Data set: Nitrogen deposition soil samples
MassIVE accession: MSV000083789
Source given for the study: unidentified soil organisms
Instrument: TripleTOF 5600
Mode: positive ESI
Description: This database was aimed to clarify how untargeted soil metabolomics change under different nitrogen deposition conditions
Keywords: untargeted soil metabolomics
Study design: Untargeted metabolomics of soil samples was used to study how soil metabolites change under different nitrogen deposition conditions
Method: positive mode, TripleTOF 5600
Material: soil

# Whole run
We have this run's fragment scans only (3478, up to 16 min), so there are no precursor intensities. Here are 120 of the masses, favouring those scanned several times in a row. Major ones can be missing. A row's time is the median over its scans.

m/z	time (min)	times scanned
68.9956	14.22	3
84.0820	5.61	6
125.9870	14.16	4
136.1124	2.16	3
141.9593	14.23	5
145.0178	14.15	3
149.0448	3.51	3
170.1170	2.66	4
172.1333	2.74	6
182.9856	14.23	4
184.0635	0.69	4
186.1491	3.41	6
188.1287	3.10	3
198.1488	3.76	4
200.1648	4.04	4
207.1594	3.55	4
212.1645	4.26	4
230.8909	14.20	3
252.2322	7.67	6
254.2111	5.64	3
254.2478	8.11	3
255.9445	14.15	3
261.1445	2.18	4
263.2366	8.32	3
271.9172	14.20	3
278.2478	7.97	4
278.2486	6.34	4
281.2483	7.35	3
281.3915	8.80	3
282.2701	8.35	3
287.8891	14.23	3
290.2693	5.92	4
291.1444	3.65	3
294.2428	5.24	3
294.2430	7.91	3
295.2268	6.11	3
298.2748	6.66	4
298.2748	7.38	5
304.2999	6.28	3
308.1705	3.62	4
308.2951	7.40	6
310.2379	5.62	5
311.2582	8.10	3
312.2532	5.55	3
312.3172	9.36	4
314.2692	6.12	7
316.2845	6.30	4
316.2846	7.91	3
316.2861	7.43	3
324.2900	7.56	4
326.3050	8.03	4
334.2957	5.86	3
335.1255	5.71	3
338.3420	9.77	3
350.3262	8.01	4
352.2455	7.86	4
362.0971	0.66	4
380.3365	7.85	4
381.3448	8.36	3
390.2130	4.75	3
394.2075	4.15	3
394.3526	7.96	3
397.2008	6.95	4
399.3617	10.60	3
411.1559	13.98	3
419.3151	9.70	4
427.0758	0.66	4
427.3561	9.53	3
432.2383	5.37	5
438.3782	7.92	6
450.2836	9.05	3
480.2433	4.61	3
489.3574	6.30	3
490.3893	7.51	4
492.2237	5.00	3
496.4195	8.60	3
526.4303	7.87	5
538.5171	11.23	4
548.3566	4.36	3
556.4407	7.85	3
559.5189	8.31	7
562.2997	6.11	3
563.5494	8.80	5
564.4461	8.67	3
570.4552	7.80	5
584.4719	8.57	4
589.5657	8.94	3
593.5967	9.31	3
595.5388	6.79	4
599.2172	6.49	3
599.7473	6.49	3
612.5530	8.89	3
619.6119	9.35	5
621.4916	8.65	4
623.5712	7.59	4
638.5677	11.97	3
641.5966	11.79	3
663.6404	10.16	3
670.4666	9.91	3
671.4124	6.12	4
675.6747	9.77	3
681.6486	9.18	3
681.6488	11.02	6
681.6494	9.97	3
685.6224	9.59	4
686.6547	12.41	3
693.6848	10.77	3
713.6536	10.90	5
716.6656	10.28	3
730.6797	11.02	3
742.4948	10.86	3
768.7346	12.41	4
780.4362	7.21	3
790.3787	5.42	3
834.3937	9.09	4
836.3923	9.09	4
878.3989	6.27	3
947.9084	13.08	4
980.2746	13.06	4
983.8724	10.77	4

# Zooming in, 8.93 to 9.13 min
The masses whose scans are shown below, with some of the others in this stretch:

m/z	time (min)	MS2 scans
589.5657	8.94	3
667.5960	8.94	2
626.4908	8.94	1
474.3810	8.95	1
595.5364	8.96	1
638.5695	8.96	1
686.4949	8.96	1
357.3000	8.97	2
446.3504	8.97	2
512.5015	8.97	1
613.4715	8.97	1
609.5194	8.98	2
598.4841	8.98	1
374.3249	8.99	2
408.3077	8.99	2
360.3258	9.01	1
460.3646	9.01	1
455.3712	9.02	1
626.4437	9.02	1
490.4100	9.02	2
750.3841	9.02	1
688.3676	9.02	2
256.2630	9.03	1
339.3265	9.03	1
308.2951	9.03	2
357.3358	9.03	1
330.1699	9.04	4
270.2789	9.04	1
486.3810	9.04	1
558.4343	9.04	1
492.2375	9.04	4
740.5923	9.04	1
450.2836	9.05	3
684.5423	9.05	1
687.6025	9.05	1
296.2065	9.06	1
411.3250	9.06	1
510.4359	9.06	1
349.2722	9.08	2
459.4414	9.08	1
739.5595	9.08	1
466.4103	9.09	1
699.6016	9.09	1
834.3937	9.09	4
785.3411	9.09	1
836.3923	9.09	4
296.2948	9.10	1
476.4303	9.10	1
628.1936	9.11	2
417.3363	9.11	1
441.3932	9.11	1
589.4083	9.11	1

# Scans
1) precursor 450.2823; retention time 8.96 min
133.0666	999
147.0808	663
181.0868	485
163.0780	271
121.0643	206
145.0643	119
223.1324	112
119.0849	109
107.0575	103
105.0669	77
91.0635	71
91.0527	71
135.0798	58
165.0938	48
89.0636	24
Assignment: Likely formula C25H36O6 ([M+NH4]+, ion C25H40NO6+).
Annotated peaks: 91.0527 = C7H7+; 119.0849 = C9H11+; 121.0643 = C8H9O+; 133.0666 = C9H9O+; 135.0798 = C9H11O+; 145.0643 = C10H9O+; 147.0808 = C10H11O+; 181.0868 = C10H13O3+; 223.1324 = C13H19O3+

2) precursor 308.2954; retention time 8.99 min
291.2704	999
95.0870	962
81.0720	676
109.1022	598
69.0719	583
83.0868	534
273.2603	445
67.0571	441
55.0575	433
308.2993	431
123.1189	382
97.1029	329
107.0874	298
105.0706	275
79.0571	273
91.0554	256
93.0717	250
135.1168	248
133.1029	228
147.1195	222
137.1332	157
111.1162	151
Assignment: Likely formula C20H37NO ([M+H]+, ion C20H38NO+).
Annotated peaks: 83.0868 = C6H11+; 91.0554 = C7H7+; 95.0870 = C7H11+; 97.1029 = C7H13+; 105.0706 = C8H9+; 109.1022 = C8H13+; 111.1162 = C8H15+; 133.1029 = C10H13+; 135.1168 = C10H15+; 137.1332 = C10H17+; 273.2603 = C20H33+ (H2O + NH3 lost); 291.2704 = C20H35O+ (NH3 lost)

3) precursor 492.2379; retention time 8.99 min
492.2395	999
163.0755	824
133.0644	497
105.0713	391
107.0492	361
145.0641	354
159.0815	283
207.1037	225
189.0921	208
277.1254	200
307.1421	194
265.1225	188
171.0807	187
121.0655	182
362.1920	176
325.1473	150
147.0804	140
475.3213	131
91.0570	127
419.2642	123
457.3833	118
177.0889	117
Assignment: The ion is C29H34NO6+.
Annotated peaks: 105.0713 = C8H9+; 107.0492 = C7H7O+; 121.0655 = C8H9O+; 133.0644 = C9H9O+; 145.0641 = C10H9O+; 147.0804 = C10H11O+; 159.0815 = C11H11O+; 163.0755 = C10H11O2+; 171.0807 = C12H11O+; 189.0921 = C12H13O2+; 265.1225 = C18H17O2+; 277.1254 = C19H17O2+; 362.1920 = C27H24N+; 492.2395 = C29H34NO6+ precursor

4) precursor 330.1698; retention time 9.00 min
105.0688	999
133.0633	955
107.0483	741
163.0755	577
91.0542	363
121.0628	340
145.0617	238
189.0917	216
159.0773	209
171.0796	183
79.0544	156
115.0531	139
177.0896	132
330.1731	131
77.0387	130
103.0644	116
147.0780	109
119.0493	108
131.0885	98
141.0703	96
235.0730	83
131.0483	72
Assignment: [M+NH4]+ of C19H20O4; a weak lead is c1cc(OCC2CO2)ccc1Cc1ccc(OCC2CO2)cc1 or something close to it.
Annotated peaks: 77.0387 = C6H5+; 79.0544 = C6H7+; 91.0542 = C7H7+; 105.0688 = C8H9+; 107.0483 = C7H7O+; 115.0531 = C9H7+; 119.0493 = C8H7O+; 131.0483 = C9H7O+; 133.0633 = C9H9O+; 141.0703 = C11H9+; 163.0755 = C10H11O2+; 171.0796 = C12H11O+; 177.0896 = C11H13O2+; 189.0917 = C12H13O2+; 330.1731 = C19H24NO4+ precursor
Ranked candidates for C19H20O4 [M+NH4]+: c1cc(OCC2CO2)ccc1Cc1ccc(OCC2CO2)cc1, p=0.30; c1ccc(OCC2CO2)c(Cc2ccccc2OCC2CO2)c1, p=0.12; c1ccc(OCC2CO2)c(Cc2ccc(OCC3CO3)cc2)c1, p=0.07; something else, p=0.51

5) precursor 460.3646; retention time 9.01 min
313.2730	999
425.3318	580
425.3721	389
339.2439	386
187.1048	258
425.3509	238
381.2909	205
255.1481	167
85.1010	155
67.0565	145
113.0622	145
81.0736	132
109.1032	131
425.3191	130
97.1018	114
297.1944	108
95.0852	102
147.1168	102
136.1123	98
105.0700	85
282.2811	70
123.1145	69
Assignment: Small ions: 97.1018 C7H13+, 85.1010 C6H13+.

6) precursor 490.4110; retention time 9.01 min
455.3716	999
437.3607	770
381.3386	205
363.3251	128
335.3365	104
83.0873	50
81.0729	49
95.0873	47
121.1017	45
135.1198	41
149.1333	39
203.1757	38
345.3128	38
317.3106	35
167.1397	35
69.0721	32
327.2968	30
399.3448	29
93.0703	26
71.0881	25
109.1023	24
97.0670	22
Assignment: A weak lead: MG 24:1;O2, C27H52O6, [M+NH4]+.
Annotated peaks: 83.0873 = C6H11+; 95.0873 = C7H11+; 121.1017 = C9H13+; 363.3251 = C24H43O2+; 381.3386 = C24H45O3+; 437.3607 = C27H49O4+ (2 H2O + NH3 lost); 455.3716 = C27H51O5+ (H2O + NH3 lost)

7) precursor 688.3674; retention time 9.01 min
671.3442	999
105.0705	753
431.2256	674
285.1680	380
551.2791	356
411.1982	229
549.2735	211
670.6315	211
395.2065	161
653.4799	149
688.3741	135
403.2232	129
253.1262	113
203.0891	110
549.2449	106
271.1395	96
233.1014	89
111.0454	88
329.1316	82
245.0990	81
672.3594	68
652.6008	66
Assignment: Neutral losses: NH3 to 671.3442. Small ions: 111.0454 C6H7O2+, 105.0705 C8H9+. Ranked ion formulas (unconfirmed): C35H55NNaO11+, score 0.22; C32H54N3O13+, score 0.18.

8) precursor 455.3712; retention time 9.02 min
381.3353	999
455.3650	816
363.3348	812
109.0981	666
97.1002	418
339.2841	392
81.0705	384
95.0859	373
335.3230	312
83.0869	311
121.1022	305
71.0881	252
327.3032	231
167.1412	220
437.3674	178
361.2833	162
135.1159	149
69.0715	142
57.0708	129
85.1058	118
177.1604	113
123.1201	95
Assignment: Appears at about the same time as scan 6, and the two masses fit one molecule, C27H52O6, as [M+NH4]+ there and [M+H-H2O]+ here. The ion is then C27H51O5+.
Annotated peaks: 57.0708 = C4H9+; 69.0715 = C5H9+; 81.0705 = C6H9+; 83.0869 = C6H11+; 95.0859 = C7H11+; 97.1002 = C7H13+; 121.1022 = C9H13+; 135.1159 = C10H15+; 327.3032 = C24H39+; 381.3353 = C24H45O3+ (C3H6O2 lost); 437.3674 = C27H49O4+ (H2O lost)

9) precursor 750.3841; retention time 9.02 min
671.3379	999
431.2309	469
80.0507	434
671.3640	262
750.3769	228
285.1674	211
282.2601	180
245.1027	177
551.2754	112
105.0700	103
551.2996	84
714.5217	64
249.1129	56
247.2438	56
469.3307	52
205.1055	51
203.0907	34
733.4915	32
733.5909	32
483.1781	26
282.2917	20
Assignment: Small ions: 80.0507 C5H6N+. Ranked ion formulas (unconfirmed): C42H56NO11+, score 0.11.

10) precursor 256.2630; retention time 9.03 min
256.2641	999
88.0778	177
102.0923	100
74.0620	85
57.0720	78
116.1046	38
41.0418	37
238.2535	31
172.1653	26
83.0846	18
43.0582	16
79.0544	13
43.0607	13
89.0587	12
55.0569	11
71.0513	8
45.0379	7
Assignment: The ion is C16H34NO+. A better scan would help confirm this.

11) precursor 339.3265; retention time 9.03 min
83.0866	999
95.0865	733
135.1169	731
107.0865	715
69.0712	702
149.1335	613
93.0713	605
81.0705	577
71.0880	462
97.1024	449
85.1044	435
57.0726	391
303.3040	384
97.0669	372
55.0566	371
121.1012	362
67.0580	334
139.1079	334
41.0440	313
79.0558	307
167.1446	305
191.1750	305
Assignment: Likely formula C22H42O2 ([M+H]+, ion C22H43O2+).
Annotated peaks: 69.0712 = C5H9+; 79.0558 = C6H7+; 81.0705 = C6H9+; 83.0866 = C6H11+; 93.0713 = C7H9+; 95.0865 = C7H11+; 97.1024 = C7H13+; 107.0865 = C8H11+; 121.1012 = C9H13+; 135.1169 = C10H15+; 149.1335 = C11H17+; 167.1446 = C11H19O+; 303.3040 = C22H39+ (2 H2O lost)

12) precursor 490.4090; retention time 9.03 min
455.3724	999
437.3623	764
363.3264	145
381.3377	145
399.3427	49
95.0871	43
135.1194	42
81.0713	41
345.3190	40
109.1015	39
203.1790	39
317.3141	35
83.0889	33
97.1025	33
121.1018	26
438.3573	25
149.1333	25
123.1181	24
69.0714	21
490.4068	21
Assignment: A weak lead: MG 24:1;O2, C27H52O6, [M+NH4]+.
Annotated peaks: 81.0713 = C6H9+; 95.0871 = C7H11+; 345.3190 = C24H41O+; 363.3264 = C24H43O2+; 381.3377 = C24H45O3+; 437.3623 = C27H49O4+ (2 H2O + NH3 lost); 455.3724 = C27H51O5+ (H2O + NH3 lost); 490.4068 = C27H56NO6+ precursor

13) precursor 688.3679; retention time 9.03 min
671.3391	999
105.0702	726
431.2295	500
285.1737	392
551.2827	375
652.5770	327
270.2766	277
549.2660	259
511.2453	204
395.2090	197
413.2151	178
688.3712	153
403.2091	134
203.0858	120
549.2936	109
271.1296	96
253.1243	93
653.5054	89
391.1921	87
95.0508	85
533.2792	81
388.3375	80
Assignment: Neutral losses: NH3 to 671.3391. Small ions: 105.0702 C8H9+, 95.0508 C6H7O+. Ranked ion formulas (unconfirmed): C37H54NO11+, score 0.39.

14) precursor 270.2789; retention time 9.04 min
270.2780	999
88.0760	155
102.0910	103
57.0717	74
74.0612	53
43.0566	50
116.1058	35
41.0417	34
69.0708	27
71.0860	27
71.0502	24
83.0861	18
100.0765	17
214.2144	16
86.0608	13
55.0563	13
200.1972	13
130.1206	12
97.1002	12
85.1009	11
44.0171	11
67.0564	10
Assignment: [M+H]+ of C17H35NO; a weak lead is Heptadecanamide, CCCCCCCCCCCCCCCCC(N)=O or something close to it.
Annotated peaks: 69.0708 = C5H9+; 71.0502 = C4H7O+; 71.0860 = C5H11+; 74.0612 = C3H8NO+; 83.0861 = C6H11+; 85.1009 = C6H13+; 86.0608 = C4H8NO+; 88.0760 = C4H10NO+; 97.1002 = C7H13+; 100.0765 = C5H10NO+; 102.0910 = C5H12NO+; 116.1058 = C6H14NO+; 270.2780 = C17H36NO+ precursor

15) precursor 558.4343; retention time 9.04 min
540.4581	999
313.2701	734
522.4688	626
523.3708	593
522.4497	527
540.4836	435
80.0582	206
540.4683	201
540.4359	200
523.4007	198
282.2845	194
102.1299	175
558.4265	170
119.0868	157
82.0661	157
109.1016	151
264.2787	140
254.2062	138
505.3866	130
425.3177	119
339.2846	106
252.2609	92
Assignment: Neutral losses: H2O + NH3 to 523.4007. Small ions: 109.1016 C8H13+, 82.0661 C5H8N+.

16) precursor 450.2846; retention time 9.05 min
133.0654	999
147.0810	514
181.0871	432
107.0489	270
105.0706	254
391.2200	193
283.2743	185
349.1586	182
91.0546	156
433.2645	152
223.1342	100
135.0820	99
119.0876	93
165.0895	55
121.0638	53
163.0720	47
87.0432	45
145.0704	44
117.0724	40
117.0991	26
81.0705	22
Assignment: Likely formula C25H36O6 ([M+NH4]+, ion C25H40NO6+). Likely class: Benzene and substituted derivatives.
Annotated peaks: 87.0432 = C4H7O2+; 91.0546 = C7H7+; 105.0706 = C8H9+; 107.0489 = C7H7O+; 121.0638 = C8H9O+; 133.0654 = C9H9O+; 135.0820 = C9H11O+; 147.0810 = C10H11O+; 165.0895 = C10H13O2+; 181.0871 = C10H13O3+; 223.1342 = C13H19O3+

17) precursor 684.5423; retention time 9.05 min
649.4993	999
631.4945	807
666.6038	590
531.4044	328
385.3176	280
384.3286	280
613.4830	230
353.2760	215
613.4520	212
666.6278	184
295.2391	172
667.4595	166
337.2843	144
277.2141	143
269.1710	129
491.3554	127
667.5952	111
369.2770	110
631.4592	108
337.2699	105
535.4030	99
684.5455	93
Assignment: Unassigned.

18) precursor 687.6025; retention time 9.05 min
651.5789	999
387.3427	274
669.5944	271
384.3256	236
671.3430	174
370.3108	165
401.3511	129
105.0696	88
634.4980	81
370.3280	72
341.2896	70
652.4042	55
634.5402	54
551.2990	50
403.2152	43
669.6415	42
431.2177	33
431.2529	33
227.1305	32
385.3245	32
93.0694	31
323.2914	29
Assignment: Neutral losses: H2O to 669.5944, 2 H2O to 651.5789. Ranked ion formulas (unconfirmed): C43H79N2O4+, score 0.83. If right, neutral C43H78N2O4, [M+H]+. Under C43H79N2O4+: assigned ions: 669.5944 C43H77N2O3+, 651.5789 C43H75N2O2+, 401.3511 C26H45N2O+, 384.3256 C26H42NO+, 370.3280 C22H44NO3+, 370.3108 C25H40NO+, 105.0696 C8H9+.

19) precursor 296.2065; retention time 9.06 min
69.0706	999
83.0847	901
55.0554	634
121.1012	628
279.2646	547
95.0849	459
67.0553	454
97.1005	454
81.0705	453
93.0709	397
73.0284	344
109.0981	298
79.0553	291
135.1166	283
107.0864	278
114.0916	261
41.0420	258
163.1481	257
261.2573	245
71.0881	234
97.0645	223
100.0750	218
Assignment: Small ions: 107.0864 C8H11+, 97.1005 C7H13+, 93.0709 C7H9+, 83.0847 C6H11+, 81.0705 C6H9+, 79.0553 C6H7+, 73.0284 C3H5O2+, 69.0706 C5H9+, 67.0553 C5H7+, 55.0554 C4H7+. Ranked ion formulas (unconfirmed): C13H30NO6+, score 0.47.

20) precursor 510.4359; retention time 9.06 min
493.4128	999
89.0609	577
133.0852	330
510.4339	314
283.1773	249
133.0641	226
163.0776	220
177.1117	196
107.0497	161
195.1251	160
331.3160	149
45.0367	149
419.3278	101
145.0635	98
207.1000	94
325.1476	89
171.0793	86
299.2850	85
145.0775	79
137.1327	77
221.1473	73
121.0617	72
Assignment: Ion formula probably C27H60NO7+. This spectrum alone may not be enough to confirm it.
Annotated peaks: 107.0497 = C7H7O+; 133.0641 = C9H9O+; 137.1327 = C10H17+; 145.0635 = C10H9O+; 283.1773 = C12H27O7+; 493.4128 = C27H57O7+ (NH3 lost); 510.4339 = C27H60NO7+ precursor
Ranked candidates for C27H56O7 [M+NH4]+: CCCCCCCCCCCCCCCOCCOCCOCCOCCOCCOCCO, p=0.32; something else, p=0.68

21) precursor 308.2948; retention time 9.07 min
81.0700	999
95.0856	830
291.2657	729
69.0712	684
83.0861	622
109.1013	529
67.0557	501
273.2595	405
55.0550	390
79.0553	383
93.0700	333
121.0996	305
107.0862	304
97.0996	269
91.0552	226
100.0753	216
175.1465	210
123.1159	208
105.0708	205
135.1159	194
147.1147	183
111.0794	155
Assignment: Likely formula C20H37NO ([M+H]+, ion C20H38NO+).
Annotated peaks: 55.0550 = C4H7+; 67.0557 = C5H7+; 69.0712 = C5H9+; 79.0553 = C6H7+; 81.0700 = C6H9+; 83.0861 = C6H11+; 91.0552 = C7H7+; 93.0700 = C7H9+; 95.0856 = C7H11+; 97.0996 = C7H13+; 100.0753 = C5H10NO+; 105.0708 = C8H9+; 107.0862 = C8H11+; 109.1013 = C8H13+; 111.0794 = C7H11O+; 121.0996 = C9H13+; 123.1159 = C9H15+; 135.1159 = C10H15+; 273.2595 = C20H33+ (H2O + NH3 lost); 291.2657 = C20H35O+ (NH3 lost)

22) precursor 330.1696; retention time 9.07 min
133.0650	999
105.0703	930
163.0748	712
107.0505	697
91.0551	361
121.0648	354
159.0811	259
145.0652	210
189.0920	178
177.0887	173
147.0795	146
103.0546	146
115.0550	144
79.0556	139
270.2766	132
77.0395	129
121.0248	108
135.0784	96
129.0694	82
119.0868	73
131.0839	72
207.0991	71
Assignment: Level 3: C19H20O4 | [M+NH4]+ | 2,2`-{Methylenebis[(4,1-phenylene)oxymethylene]}bis(oxirane) or isomer | c1cc(OCC2CO2)ccc1Cc1ccc(OCC2CO2)cc1.
Annotated peaks: 77.0395 = C6H5+; 79.0556 = C6H7+; 91.0551 = C7H7+; 103.0546 = C8H7+; 107.0505 = C7H7O+; 115.0550 = C9H7+; 119.0868 = C9H11+; 121.0648 = C8H9O+; 129.0694 = C10H9+; 133.0650 = C9H9O+; 145.0652 = C10H9O+; 147.0795 = C10H11O+; 159.0811 = C11H11O+; 163.0748 = C10H11O2+; 189.0920 = C12H13O2+

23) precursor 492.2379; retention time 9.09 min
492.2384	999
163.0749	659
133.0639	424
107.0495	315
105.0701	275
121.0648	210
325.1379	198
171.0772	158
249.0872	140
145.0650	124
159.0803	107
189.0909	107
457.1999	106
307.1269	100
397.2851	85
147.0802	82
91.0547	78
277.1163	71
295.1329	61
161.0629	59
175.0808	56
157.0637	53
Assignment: Likely formula C29H30O6 ([M+NH4]+, ion C29H34NO6+).
Annotated peaks: 91.0547 = C7H7+; 105.0701 = C8H9+; 107.0495 = C7H7O+; 121.0648 = C8H9O+; 133.0639 = C9H9O+; 145.0650 = C10H9O+; 147.0802 = C10H11O+; 157.0637 = C11H9O+; 159.0803 = C11H11O+; 163.0749 = C10H11O2+; 189.0909 = C12H13O2+; 295.1329 = C19H19O3+; 457.1999 = C29H29O5+ (H2O + NH3 lost); 492.2384 = C29H34NO6+ precursor
Ranked candidates for C29H30O6 [M+NH4]+: c1ccc(OCC2CO2)c(Cc2cccc(Cc3ccccc3OCC3CO3)c2OCC2CO2)c1, p=0.09; CC(c1ccc(OCC2CO2)cc1)(c1ccc(OCC2CO2)cc1)c1ccc(OCC2CO2)cc1, p=0.06; c1cc(OCC2CO2)ccc1Cc1ccc(Cc2ccc(OCC3CO3)cc2)c(OCC2CO2)c1, p=0.04; something else, p=0.81

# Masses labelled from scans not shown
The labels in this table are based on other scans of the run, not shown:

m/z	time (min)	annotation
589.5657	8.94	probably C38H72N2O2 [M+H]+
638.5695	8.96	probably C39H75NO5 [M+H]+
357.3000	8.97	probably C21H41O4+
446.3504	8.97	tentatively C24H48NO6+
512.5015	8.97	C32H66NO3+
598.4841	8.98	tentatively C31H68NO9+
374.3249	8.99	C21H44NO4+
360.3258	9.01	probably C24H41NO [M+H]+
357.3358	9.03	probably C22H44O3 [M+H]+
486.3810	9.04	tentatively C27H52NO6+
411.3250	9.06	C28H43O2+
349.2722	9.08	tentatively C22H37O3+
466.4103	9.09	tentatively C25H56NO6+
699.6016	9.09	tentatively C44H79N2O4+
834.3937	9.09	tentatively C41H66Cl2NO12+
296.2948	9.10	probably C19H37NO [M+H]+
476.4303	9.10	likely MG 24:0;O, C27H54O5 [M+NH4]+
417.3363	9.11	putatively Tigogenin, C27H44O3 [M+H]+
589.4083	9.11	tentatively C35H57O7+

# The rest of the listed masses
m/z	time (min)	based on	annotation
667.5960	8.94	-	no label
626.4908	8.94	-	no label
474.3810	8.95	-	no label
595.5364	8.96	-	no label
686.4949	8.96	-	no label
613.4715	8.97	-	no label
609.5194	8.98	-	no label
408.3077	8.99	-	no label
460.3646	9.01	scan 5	no label
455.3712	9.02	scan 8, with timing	probably [M+H-H2O]+ of the molecule that gives 490.4100 (tentatively MG 24:1;O2)
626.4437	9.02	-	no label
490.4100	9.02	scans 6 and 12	tentatively MG 24:1;O2, C27H52O6 [M+NH4]+
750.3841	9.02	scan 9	no label
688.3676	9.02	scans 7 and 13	no label
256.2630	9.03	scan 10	probably C16H34NO+
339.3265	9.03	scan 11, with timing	probably [M+H-H2O]+ of the molecule that gives 357.3358 (C22H44O3)
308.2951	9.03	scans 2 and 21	probably C20H37NO [M+H]+
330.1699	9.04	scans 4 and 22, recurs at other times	tentatively c1cc(OCC2CO2)ccc1Cc1ccc(OCC2CO2)cc1 or an isomer, C19H20O4 [M+NH4]+, usually a lab contaminant (perhaps background, or a peak's tail)
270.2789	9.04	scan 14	tentatively Heptadecanamide or an isomer, C17H35NO [M+H]+, usually a lab contaminant
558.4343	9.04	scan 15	no label
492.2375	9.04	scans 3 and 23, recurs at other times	probably C29H30O6 [M+NH4]+ (perhaps background, or a peak's tail)
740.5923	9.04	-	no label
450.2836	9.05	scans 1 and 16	probably C25H36O6 [M+NH4]+
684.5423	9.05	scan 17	no label
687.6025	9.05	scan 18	no label
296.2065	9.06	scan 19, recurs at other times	no label (perhaps background, or a peak's tail)
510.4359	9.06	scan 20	tentatively C27H60NO7+
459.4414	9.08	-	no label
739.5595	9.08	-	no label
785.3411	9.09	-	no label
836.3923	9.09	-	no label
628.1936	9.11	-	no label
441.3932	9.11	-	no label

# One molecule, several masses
- At 9.02 min, 2 masses probably come from one molecule, tentatively MG 24:1;O2 (C27H52O6): 490.4100 [M+NH4]+ and 455.3712 [M+H-H2O]+.
- At 9.03 min, 2 masses probably come from one molecule, C22H44O3: 357.3358 [M+H]+ and 339.3265 [M+H-H2O]+.